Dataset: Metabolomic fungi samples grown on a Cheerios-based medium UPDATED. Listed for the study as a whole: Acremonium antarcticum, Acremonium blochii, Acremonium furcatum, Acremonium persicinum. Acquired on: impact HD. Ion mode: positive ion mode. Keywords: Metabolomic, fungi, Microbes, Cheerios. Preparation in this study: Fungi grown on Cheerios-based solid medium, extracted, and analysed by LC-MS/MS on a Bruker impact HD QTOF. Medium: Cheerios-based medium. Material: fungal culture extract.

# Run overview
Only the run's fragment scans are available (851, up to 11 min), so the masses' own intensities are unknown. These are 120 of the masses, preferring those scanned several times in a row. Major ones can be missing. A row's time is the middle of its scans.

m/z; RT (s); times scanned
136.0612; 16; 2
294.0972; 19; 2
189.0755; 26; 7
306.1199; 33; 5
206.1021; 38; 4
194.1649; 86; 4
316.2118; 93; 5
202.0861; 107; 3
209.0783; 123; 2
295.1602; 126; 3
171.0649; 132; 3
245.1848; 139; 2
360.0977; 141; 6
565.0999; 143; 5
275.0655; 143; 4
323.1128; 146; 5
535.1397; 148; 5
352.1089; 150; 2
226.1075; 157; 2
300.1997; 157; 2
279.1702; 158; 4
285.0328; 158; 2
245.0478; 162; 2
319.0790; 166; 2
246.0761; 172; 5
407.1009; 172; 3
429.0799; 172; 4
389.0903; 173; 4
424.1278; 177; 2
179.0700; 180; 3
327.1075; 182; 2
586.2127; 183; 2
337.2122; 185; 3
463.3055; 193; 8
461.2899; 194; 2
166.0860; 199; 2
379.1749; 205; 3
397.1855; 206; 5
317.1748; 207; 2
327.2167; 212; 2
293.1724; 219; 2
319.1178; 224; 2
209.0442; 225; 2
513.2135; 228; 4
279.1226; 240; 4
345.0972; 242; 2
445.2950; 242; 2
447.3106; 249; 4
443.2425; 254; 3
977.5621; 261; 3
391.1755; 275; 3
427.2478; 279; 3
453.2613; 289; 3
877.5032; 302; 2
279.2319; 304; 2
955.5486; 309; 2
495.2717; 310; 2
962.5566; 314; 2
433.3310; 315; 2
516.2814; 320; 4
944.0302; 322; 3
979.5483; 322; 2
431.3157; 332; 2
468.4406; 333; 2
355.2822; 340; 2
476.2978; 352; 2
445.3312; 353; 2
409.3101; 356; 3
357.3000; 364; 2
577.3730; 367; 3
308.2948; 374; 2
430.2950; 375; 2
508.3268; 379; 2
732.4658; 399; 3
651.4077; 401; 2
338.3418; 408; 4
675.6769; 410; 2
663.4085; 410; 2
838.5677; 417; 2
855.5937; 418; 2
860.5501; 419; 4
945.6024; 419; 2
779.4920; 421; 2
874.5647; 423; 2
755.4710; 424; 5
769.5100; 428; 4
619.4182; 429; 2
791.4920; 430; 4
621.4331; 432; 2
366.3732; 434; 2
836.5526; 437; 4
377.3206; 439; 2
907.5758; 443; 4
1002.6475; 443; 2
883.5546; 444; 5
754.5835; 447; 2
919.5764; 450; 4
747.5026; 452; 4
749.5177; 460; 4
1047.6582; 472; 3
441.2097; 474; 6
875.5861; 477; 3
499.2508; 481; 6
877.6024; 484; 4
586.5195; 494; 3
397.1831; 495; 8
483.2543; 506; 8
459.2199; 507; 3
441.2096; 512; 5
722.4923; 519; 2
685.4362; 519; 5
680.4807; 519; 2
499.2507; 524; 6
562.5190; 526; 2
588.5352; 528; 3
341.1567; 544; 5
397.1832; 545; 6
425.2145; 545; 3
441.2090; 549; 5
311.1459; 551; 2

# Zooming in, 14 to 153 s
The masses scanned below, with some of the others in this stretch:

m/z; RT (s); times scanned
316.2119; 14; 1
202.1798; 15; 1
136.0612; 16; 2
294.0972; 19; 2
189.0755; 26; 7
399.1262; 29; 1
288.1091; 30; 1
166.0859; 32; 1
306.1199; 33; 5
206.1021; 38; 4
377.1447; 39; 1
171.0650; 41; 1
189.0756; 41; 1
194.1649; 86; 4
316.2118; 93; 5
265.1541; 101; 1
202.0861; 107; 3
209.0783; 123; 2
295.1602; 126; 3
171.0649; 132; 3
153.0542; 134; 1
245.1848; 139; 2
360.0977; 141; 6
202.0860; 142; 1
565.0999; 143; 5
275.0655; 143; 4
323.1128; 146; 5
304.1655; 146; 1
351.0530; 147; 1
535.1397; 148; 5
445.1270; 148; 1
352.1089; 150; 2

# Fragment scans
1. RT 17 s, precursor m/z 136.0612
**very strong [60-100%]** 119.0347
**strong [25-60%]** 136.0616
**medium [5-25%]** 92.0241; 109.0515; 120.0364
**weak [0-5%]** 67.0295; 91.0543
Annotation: Ion formula C5H6N5+; adduct and structure open.
Assigned peaks:
m/z 92.0241 C4H2N3+ (CH4N2 lost)
m/z 109.0515 C4H5N4+ (HCN lost)
m/z 119.0347 C5H3N4+ (NH3 lost)
m/z 136.0616 precursor

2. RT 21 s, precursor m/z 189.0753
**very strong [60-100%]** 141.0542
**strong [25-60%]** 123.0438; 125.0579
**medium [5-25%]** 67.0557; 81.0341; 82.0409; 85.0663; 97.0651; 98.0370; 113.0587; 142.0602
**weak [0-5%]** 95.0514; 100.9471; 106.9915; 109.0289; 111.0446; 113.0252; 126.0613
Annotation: Ion C8H13O5+, likely [M+H]+ of C8H12O5; structure open.
Assigned peaks:
m/z 81.0341 C5H5O+
m/z 97.0651 C6H9O+ (C2H4O4 lost)
m/z 109.0289 C6H5O2+
m/z 111.0446 C6H7O2+ (C2H6O3 lost)
m/z 113.0587 C6H9O2+ (C2H4O3 lost)
m/z 123.0438 C7H7O2+
m/z 141.0542 C7H9O3+ (CH4O2 lost)

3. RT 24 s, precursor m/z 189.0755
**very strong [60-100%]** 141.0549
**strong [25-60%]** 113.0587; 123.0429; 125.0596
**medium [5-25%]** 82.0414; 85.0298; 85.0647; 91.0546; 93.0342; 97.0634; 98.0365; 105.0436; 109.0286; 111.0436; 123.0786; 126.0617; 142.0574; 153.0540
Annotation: Ion C8H13O5+, likely [M+H]+ of C8H12O5; structure open.
Assigned peaks:
m/z 85.0647 C5H9O+
m/z 91.0546 C7H7+
m/z 93.0342 C6H5O+
m/z 109.0286 C6H5O2+
m/z 111.0436 C6H7O2+ (C2H6O3 lost)
m/z 113.0587 C6H9O2+ (C2H4O3 lost)
m/z 123.0429 C7H7O2+
m/z 125.0596 C7H9O2+ (CH2O2 + H2O lost)
m/z 141.0549 C7H9O3+ (CH4O2 lost)
m/z 153.0540 C8H9O3+ (2 H2O lost)

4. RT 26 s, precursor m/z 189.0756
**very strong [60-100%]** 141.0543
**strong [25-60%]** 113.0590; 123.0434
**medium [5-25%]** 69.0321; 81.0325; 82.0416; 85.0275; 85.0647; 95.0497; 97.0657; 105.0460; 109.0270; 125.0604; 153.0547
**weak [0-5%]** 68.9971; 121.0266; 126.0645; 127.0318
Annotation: Ion C8H13O5+, likely [M+H]+ of C8H12O5; structure open.
Assigned peaks:
m/z 68.9971 C3HO2+
m/z 81.0325 C5H5O+
m/z 85.0275 C4H5O2+
m/z 85.0647 C5H9O+
m/z 95.0497 C6H7O+ (C2H6O4 lost)
m/z 113.0590 C6H9O2+ (C2H4O3 lost)
m/z 123.0434 C7H7O2+
m/z 125.0604 C7H9O2+ (CH2O2 + H2O lost)
m/z 141.0543 C7H9O3+ (CH4O2 lost)
m/z 153.0547 C8H9O3+ (2 H2O lost)

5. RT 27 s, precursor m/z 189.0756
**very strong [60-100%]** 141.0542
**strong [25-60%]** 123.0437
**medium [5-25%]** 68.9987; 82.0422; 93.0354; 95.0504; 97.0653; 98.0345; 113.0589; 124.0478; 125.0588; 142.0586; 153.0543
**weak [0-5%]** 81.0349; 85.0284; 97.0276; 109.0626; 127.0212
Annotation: Ion C8H13O5+, likely [M+H]+ of C8H12O5; structure open.
Assigned peaks:
m/z 85.0284 C4H5O2+
m/z 97.0276 C5H5O2+ (C3H8O3 lost)
m/z 97.0653 C6H9O+ (C2H4O4 lost)
m/z 113.0589 C6H9O2+ (C2H4O3 lost)
m/z 123.0437 C7H7O2+
m/z 125.0588 C7H9O2+ (CH2O2 + H2O lost)
m/z 141.0542 C7H9O3+ (CH4O2 lost)
m/z 153.0543 C8H9O3+ (2 H2O lost)

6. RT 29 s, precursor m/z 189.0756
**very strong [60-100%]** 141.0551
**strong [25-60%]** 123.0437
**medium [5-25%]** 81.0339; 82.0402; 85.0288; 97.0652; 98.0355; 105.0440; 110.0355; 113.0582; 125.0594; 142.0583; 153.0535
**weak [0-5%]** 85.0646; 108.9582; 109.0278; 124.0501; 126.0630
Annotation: Ion C8H13O5+, likely [M+H]+ of C8H12O5; structure open.
Assigned peaks:
m/z 81.0339 C5H5O+
m/z 85.0288 C4H5O2+
m/z 97.0652 C6H9O+ (C2H4O4 lost)
m/z 109.0278 C6H5O2+
m/z 123.0437 C7H7O2+
m/z 125.0594 C7H9O2+ (CH2O2 + H2O lost)
m/z 141.0551 C7H9O3+ (CH4O2 lost)
m/z 153.0535 C8H9O3+ (2 H2O lost)

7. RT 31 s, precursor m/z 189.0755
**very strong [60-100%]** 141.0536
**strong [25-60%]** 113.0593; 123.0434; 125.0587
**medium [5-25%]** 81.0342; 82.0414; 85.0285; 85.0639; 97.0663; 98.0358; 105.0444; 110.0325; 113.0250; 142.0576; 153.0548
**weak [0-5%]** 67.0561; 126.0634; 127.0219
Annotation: Ion C8H13O5+, likely [M+H]+ of C8H12O5; structure open.
Assigned peaks:
m/z 81.0342 C5H5O+
m/z 85.0285 C4H5O2+
m/z 85.0639 C5H9O+
m/z 113.0593 C6H9O2+ (C2H4O3 lost)
m/z 123.0434 C7H7O2+
m/z 125.0587 C7H9O2+ (CH2O2 + H2O lost)
m/z 141.0536 C7H9O3+ (CH4O2 lost)
m/z 153.0548 C8H9O3+ (2 H2O lost)

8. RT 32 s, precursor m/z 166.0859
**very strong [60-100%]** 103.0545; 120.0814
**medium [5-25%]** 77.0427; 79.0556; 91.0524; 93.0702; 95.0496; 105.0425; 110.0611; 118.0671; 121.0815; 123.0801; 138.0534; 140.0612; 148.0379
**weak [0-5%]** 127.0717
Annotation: [M+H]+ of C9H11NO2, probably Phenylalanine, NC(Cc1ccccc1)C(=O)O.
Ranked candidates for C9H11NO2 [M+H]+:
0.77 Phenylalanine, NC(Cc1ccccc1)C(=O)O
0.23 something else
Assigned peaks:
m/z 93.0702 C7H9+ (C2H3NO2 lost)
m/z 95.0496 C6H7O+ (C3H5NO lost)
m/z 103.0545 C8H7+ (CH5NO2 lost)
m/z 120.0814 C8H10N+ phenylalanine immonium

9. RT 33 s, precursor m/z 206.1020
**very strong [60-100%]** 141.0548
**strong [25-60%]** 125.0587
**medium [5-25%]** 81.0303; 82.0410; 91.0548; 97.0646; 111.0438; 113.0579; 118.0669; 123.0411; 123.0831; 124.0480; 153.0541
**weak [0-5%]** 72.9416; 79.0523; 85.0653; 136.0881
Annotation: Ion C8H16NO5+, likely [M+NH4]+ of C8H12O5; structure open.
Assigned peaks:
m/z 85.0653 C5H9O+
m/z 91.0548 C7H7+
m/z 97.0646 C6H9O+
m/z 111.0438 C6H7O2+
m/z 125.0587 C7H9O2+
m/z 141.0548 C7H9O3+
m/z 153.0541 C8H9O3+ (2 H2O + NH3 lost)

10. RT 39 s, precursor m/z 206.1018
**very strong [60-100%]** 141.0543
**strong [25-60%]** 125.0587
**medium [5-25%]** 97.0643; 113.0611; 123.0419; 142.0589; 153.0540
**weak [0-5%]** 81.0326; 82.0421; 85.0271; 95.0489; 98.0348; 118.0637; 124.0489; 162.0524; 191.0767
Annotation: Ion C8H16NO5+, likely [M+NH4]+ of C8H12O5; structure open.
Assigned peaks:
m/z 97.0643 C6H9O+
m/z 125.0587 C7H9O2+
m/z 141.0543 C7H9O3+
m/z 153.0540 C8H9O3+ (2 H2O + NH3 lost)

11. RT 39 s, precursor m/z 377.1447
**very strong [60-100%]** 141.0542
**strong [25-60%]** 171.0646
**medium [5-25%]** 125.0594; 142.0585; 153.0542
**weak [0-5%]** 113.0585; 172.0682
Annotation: Elutes with scan 9, and together they fit one molecule, C8H12O5, as [M+NH4]+ there and [2M+H]+ here. That would make the ion C16H25O10+.
Assigned peaks:
m/z 125.0594 C7H9O2+
m/z 141.0542 C7H9O3+
m/z 153.0542 C8H9O3+
m/z 171.0646 C8H11O4+

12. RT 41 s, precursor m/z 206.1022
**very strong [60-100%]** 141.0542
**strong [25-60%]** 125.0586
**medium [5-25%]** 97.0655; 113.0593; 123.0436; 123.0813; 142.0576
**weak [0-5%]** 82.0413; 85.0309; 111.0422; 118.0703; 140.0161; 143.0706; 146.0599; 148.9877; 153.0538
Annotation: Ion C8H16NO5+, likely [M+NH4]+ of C8H12O5; structure open.
Assigned peaks:
m/z 97.0655 C6H9O+
m/z 113.0593 C6H9O2+ (C2H7NO3 lost)
m/z 123.0436 C7H7O2+
m/z 125.0586 C7H9O2+
m/z 141.0542 C7H9O3+
m/z 153.0538 C8H9O3+ (2 H2O + NH3 lost)

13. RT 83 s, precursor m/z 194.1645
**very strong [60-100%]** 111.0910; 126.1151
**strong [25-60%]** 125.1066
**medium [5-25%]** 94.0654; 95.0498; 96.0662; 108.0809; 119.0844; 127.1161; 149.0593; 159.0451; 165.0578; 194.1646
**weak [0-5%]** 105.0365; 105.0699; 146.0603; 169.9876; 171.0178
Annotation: Ion formula C11H20N3+; adduct and structure open.
Assigned peaks:
m/z 94.0654 C6H8N+
m/z 105.0699 C8H9+ (C3H11N3 lost)
m/z 108.0809 C7H10N+ (C4H10N2 lost)
m/z 111.0910 C6H11N2+ (C5H9N lost)
m/z 119.0844 C9H11+ (C2H9N3 lost)
m/z 125.1066 C7H13N2+ (C4H7N lost)
m/z 194.1646 precursor

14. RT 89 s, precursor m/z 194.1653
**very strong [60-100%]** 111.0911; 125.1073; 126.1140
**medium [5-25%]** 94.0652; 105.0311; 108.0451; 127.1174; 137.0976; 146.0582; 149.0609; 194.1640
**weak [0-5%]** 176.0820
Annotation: Ion formula C11H20N3+; adduct and structure open.
Assigned peaks:
m/z 94.0652 C6H8N+
m/z 111.0911 C6H11N2+ (C5H9N lost)
m/z 125.1073 C7H13N2+ (C4H7N lost)
m/z 194.1640 precursor

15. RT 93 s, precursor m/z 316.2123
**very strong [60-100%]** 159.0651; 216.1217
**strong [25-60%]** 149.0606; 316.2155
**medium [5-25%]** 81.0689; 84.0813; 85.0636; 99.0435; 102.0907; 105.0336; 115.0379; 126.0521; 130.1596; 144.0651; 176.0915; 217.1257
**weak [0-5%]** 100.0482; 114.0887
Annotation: Ion C16H30NO5+, likely [M+H]+ of C16H29NO5; structure open.
Ranked candidates for C16H29NO5 [M+H]+:
0.62 COC(=O)CCC(=O)OCCN1C(C)(C)CC(O)CC1(C)C
0.06 C=C(CC(=O)OC)OOCCN1C(C)(C)CC(O)CC1(C)C
0.03 COC(=O)CCC(=O)OCCN1C(C)(C)CCC(O)C1(C)C
0.29 something else
Assigned peaks:
m/z 81.0689 C6H9+
m/z 84.0813 C5H10N+
m/z 85.0636 C5H9O+
m/z 99.0435 C5H7O2+
m/z 102.0907 C5H12NO+
m/z 105.0336 C7H5O+
m/z 115.0379 C5H7O3+
m/z 130.1596 C8H20N+
m/z 144.0651 C6H10NO3+
m/z 159.0651 C7H11O4+
m/z 176.0915 C7H14NO4+
m/z 216.1217 C10H18NO4+

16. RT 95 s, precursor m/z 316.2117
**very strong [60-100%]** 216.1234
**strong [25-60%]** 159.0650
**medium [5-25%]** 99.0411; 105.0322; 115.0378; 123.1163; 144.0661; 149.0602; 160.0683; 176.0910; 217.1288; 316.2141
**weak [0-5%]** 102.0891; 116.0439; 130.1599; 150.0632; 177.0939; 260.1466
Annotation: Ion C16H30NO5+, likely [M+H]+ of C16H29NO5; structure open.
Ranked candidates for C16H29NO5 [M+H]+:
0.62 COC(=O)CCC(=O)OCCN1C(C)(C)CC(O)CC1(C)C
0.06 C=C(CC(=O)OC)OOCCN1C(C)(C)CC(O)CC1(C)C
0.03 COC(=O)CCC(=O)OCCN1C(C)(C)CCC(O)C1(C)C
0.29 something else
Assigned peaks:
m/z 115.0378 C5H7O3+
m/z 123.1163 C9H15+
m/z 144.0661 C6H10NO3+
m/z 149.0602 C9H9O2+
m/z 159.0650 C7H11O4+
m/z 176.0910 C7H14NO4+
m/z 216.1234 C10H18NO4+
m/z 316.2141 precursor

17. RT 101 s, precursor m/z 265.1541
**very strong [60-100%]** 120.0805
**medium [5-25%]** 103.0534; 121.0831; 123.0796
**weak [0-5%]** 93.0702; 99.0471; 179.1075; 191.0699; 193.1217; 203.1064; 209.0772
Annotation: [M+H]+ of C14H20N2O3; a weak lead is Phenylalanylvaline, CC(C)C(NC(=O)C(N)Cc1ccccc1)C(=O)O or something close to it.
Assigned peaks:
m/z 93.0702 C7H9+
m/z 103.0534 C8H7+
m/z 120.0805 C8H10N+
m/z 191.0699 C11H11O3+ (C3H10N2 lost)

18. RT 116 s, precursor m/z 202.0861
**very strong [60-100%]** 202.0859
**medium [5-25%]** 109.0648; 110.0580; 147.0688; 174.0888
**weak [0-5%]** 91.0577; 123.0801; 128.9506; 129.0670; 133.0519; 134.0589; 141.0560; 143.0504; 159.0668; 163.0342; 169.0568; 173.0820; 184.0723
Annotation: Tentative composition C12H12NO2+.

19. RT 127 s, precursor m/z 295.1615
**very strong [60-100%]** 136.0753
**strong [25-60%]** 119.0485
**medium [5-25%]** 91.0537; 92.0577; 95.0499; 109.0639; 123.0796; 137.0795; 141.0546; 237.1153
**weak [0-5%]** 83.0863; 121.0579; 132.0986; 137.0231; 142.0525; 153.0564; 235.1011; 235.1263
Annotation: Small ions: 141.0546 C7H9O3+, 91.0537 C7H7+. Candidate ion formulas, none certain: C10H23N4O6+, score 0.21. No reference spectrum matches.

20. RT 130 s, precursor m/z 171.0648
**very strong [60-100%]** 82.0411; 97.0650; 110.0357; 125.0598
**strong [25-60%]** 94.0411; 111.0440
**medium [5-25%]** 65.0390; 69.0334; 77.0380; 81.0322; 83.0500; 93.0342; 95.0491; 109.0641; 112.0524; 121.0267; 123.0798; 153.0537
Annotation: Ion C8H11O4+, likely [M+H]+ of C8H10O4; structure open.
Ranked candidates for C8H10O4 [M+H]+:
0.47 Penicillic acid, C=C(C)C(=O)C(=CC(=O)O)OC
0.08 5-hydroxy-4-methoxy-5-prop-1-en-2-ylfuran-2-one, C=C(C)C1(O)OC(=O)C=C1OC
0.06 Aspersclerotiorone G, C=C(OC)C1(O)OC(=O)C=C1C
0.05 3-methoxy-6,6-dimethylpyran-2,5-dione, COC1=CC(=O)C(C)(C)OC1=O
0.34 something else
Assigned peaks:
m/z 65.0390 C5H5+
m/z 69.0334 C4H5O+
m/z 77.0380 C6H5+ (C2H6O4 lost)
m/z 93.0342 C6H5O+ (C2H6O3 lost)
m/z 94.0411 C6H6O+•
m/z 95.0491 C6H7O+ (C2H4O3 lost)
m/z 97.0650 C6H9O+ (C2H2O3 lost)
m/z 109.0641 C7H9O+ (CH2O3 lost)
m/z 110.0357 C6H6O2+•
m/z 111.0440 C6H7O2+ (C2H4O2 lost)
m/z 125.0598 C7H9O2+ (CH2O2 lost)
m/z 153.0537 C8H9O3+ (H2O lost)

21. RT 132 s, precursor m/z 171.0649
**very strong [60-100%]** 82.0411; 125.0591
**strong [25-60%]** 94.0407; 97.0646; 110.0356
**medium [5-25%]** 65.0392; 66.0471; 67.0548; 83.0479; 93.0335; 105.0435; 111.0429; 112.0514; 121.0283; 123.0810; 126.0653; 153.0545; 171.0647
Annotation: Ion C8H11O4+, likely [M+H]+ of C8H10O4; structure open.
Ranked candidates for C8H10O4 [M+H]+:
0.47 Penicillic acid, C=C(C)C(=O)C(=CC(=O)O)OC
0.08 5-hydroxy-4-methoxy-5-prop-1-en-2-ylfuran-2-one, C=C(C)C1(O)OC(=O)C=C1OC
0.06 Aspersclerotiorone G, C=C(OC)C1(O)OC(=O)C=C1C
0.05 3-methoxy-6,6-dimethylpyran-2,5-dione, COC1=CC(=O)C(C)(C)OC1=O
0.34 something else
Assigned peaks:
m/z 65.0392 C5H5+
m/z 67.0548 C5H7+
m/z 93.0335 C6H5O+ (C2H6O3 lost)
m/z 94.0407 C6H6O+•
m/z 97.0646 C6H9O+ (C2H2O3 lost)
m/z 110.0356 C6H6O2+•
m/z 111.0429 C6H7O2+ (C2H4O2 lost)
m/z 121.0283 C7H5O2+
m/z 125.0591 C7H9O2+ (CH2O2 lost)
m/z 153.0545 C8H9O3+ (H2O lost)
m/z 171.0647 precursor

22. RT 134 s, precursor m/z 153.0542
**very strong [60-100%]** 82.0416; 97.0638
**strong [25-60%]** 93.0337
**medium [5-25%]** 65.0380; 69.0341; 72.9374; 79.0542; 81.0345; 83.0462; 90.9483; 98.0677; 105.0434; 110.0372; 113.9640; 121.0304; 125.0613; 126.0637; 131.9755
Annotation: Appears at about the same time as scan 20, and together they fit one molecule, C8H10O4, as [M+H]+ there and [M+H-H2O]+ here. That would make the ion C8H9O3+.
Ranked candidates for C8H8O3 [M+H]+:
0.07 5-methoxy-3-methylcyclohexa-3,5-diene-1,2-dione, COC1=CC(=O)C(=O)C(C)=C1
0.03 4-Methoxytoluchinon, COC1=CC=C(C)C(=O)C1=O
0.90 something else
Assigned peaks:
m/z 65.0380 C5H5+ (C3H4O3 lost)
m/z 69.0341 C4H5O+ (C4H4O2 lost)
m/z 79.0542 C6H7+ (C2H2O3 lost)
m/z 93.0337 C6H5O+ (C2H4O2 lost)
m/z 97.0638 C6H9O+ (C2O2 lost)

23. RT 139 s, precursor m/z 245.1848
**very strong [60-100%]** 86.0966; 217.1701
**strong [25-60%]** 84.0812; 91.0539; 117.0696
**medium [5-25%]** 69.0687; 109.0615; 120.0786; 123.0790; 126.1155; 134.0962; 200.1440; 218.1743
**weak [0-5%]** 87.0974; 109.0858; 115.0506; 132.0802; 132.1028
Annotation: Tentative composition C12H25N2O3+. This spectrum alone may not be enough to confirm it.
Assigned peaks:
m/z 69.0687 C5H9+
m/z 84.0812 C5H10N+
m/z 86.0966 C5H12N+
m/z 91.0539 C7H7+
m/z 115.0506 C4H7N2O2+
m/z 117.0696 C9H9+
m/z 134.0962 C9H12N+

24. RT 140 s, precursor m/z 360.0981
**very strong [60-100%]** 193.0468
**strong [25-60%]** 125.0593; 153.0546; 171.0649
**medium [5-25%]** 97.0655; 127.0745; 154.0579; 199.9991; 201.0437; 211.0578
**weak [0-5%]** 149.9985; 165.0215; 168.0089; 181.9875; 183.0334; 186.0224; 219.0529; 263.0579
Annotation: Small ions: 153.0546 C8H9O3+. No confident formula. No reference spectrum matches.

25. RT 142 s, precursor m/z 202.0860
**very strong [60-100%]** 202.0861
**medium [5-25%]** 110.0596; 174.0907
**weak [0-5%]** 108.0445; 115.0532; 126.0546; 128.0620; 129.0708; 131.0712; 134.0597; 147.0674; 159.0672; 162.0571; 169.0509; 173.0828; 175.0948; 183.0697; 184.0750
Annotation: Tentative composition C12H12NO2+.
Assigned peaks:
m/z 108.0445 C6H6NO+ (C6H6O lost)
m/z 110.0596 C6H8NO+ (C6H4O lost)
m/z 115.0532 C9H7+ (C3H5NO2 lost)
m/z 126.0546 C6H8NO2+ (C6H4 lost)
m/z 134.0597 C8H8NO+ (C4H4O lost)
m/z 147.0674 C9H9NO+•
m/z 159.0672 C10H9NO+•
m/z 173.0828 C11H11NO+•
m/z 174.0907 C11H12NO+ (CO lost)
m/z 184.0750 C12H10NO+ (H2O lost)
m/z 202.0861 precursor

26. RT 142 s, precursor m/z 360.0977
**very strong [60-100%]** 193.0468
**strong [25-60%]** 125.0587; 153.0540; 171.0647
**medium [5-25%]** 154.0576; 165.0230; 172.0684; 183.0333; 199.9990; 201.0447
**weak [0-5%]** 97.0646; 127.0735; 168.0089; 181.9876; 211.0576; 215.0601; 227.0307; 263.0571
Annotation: No confident formula. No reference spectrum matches.

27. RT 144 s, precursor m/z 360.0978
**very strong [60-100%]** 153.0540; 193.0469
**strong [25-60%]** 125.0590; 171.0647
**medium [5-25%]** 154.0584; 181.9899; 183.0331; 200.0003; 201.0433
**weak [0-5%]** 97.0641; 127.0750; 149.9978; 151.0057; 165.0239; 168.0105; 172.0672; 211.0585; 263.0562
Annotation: No confident formula. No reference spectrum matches.

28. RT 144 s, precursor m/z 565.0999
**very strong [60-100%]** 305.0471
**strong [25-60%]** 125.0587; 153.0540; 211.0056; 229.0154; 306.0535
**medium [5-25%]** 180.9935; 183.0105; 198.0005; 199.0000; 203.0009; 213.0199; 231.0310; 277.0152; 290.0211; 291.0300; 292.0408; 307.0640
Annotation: Candidate ion formulas, none certain: C23H26NaO13S+, score 0.19. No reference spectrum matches.

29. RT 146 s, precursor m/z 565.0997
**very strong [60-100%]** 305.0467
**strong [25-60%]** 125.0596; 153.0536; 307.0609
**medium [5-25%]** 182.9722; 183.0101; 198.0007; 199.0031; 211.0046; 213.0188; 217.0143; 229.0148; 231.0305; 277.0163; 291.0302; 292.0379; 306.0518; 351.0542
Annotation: Small ions: 125.0596 C7H9O2+. Candidate ion formulas, none certain: C23H26NaO13S+, score 0.24. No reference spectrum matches.

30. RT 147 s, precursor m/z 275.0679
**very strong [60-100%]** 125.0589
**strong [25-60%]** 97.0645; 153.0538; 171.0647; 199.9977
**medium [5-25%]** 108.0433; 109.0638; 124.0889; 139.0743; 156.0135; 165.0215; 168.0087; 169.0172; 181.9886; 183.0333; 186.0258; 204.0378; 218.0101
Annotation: No confident formula. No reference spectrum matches.

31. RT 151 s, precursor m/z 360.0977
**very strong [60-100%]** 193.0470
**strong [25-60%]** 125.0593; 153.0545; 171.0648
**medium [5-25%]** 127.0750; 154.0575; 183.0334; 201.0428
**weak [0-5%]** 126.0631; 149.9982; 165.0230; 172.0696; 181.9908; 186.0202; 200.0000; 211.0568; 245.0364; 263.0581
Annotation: Small ions: 153.0545 C8H9O3+. No confident formula. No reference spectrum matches.

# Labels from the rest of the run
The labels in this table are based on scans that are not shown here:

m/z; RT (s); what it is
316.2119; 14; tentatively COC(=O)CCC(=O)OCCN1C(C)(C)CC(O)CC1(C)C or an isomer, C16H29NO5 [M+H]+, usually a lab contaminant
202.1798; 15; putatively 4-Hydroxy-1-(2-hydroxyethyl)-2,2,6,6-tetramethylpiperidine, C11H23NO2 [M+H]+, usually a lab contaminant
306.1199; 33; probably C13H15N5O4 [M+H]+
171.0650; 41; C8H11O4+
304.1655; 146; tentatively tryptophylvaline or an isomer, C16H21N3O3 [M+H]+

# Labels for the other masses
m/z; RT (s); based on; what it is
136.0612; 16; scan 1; C5H6N5+
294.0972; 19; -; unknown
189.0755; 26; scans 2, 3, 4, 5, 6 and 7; probably C8H12O5 [M+H]+
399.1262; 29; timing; probably [2M+Na]+ of the molecule that gives 189.0755 (C8H12O5)
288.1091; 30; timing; probably [M+H-H2O]+ of the molecule that gives 306.1199 (C13H15N5O4)
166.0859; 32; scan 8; likely Phenylalanine, C9H11NO2 [M+H]+
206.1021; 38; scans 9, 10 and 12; probably C8H12O5 [M+NH4]+
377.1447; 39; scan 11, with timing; probably [2M+H]+ of the molecule that gives 206.1021 (C8H12O5)
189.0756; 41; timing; probably [M+H]+ of the molecule that gives 206.1021 (C8H12O5)
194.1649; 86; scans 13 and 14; C11H20N3+
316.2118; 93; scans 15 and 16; probably C16H29NO5 [M+H]+
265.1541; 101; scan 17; tentatively Phenylalanylvaline or an isomer, C14H20N2O3 [M+H]+
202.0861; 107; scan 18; tentatively C12H12NO2+
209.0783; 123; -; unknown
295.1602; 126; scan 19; unknown
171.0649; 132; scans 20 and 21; probably C8H10O4 [M+H]+
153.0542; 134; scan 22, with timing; probably [M+H-H2O]+ of the molecule that gives 171.0649 (C8H10O4)
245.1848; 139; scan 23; tentatively C12H25N2O3+
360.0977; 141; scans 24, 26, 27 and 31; unknown
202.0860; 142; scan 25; tentatively C12H12NO2+
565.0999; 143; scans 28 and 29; unknown
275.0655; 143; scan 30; unknown
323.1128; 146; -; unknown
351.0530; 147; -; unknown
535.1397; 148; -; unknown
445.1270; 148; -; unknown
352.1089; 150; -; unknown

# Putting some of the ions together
- At 26 s, 2 masses probably come from one molecule, C8H12O5: 189.0755 [M+H]+ and 399.1262 [2M+Na]+.
- At 33 s, 2 masses probably come from one molecule, C13H15N5O4: 306.1199 [M+H]+ and 288.1091 [M+H-H2O]+.
- At 38 s, 3 masses probably come from one molecule, C8H12O5: 206.1021 [M+NH4]+, 189.0756 [M+H]+ and 377.1447 [2M+H]+.
- At 132 s, 2 masses probably come from one molecule, C8H10O4: 171.0649 [M+H]+ and 153.0542 [M+H-H2O]+.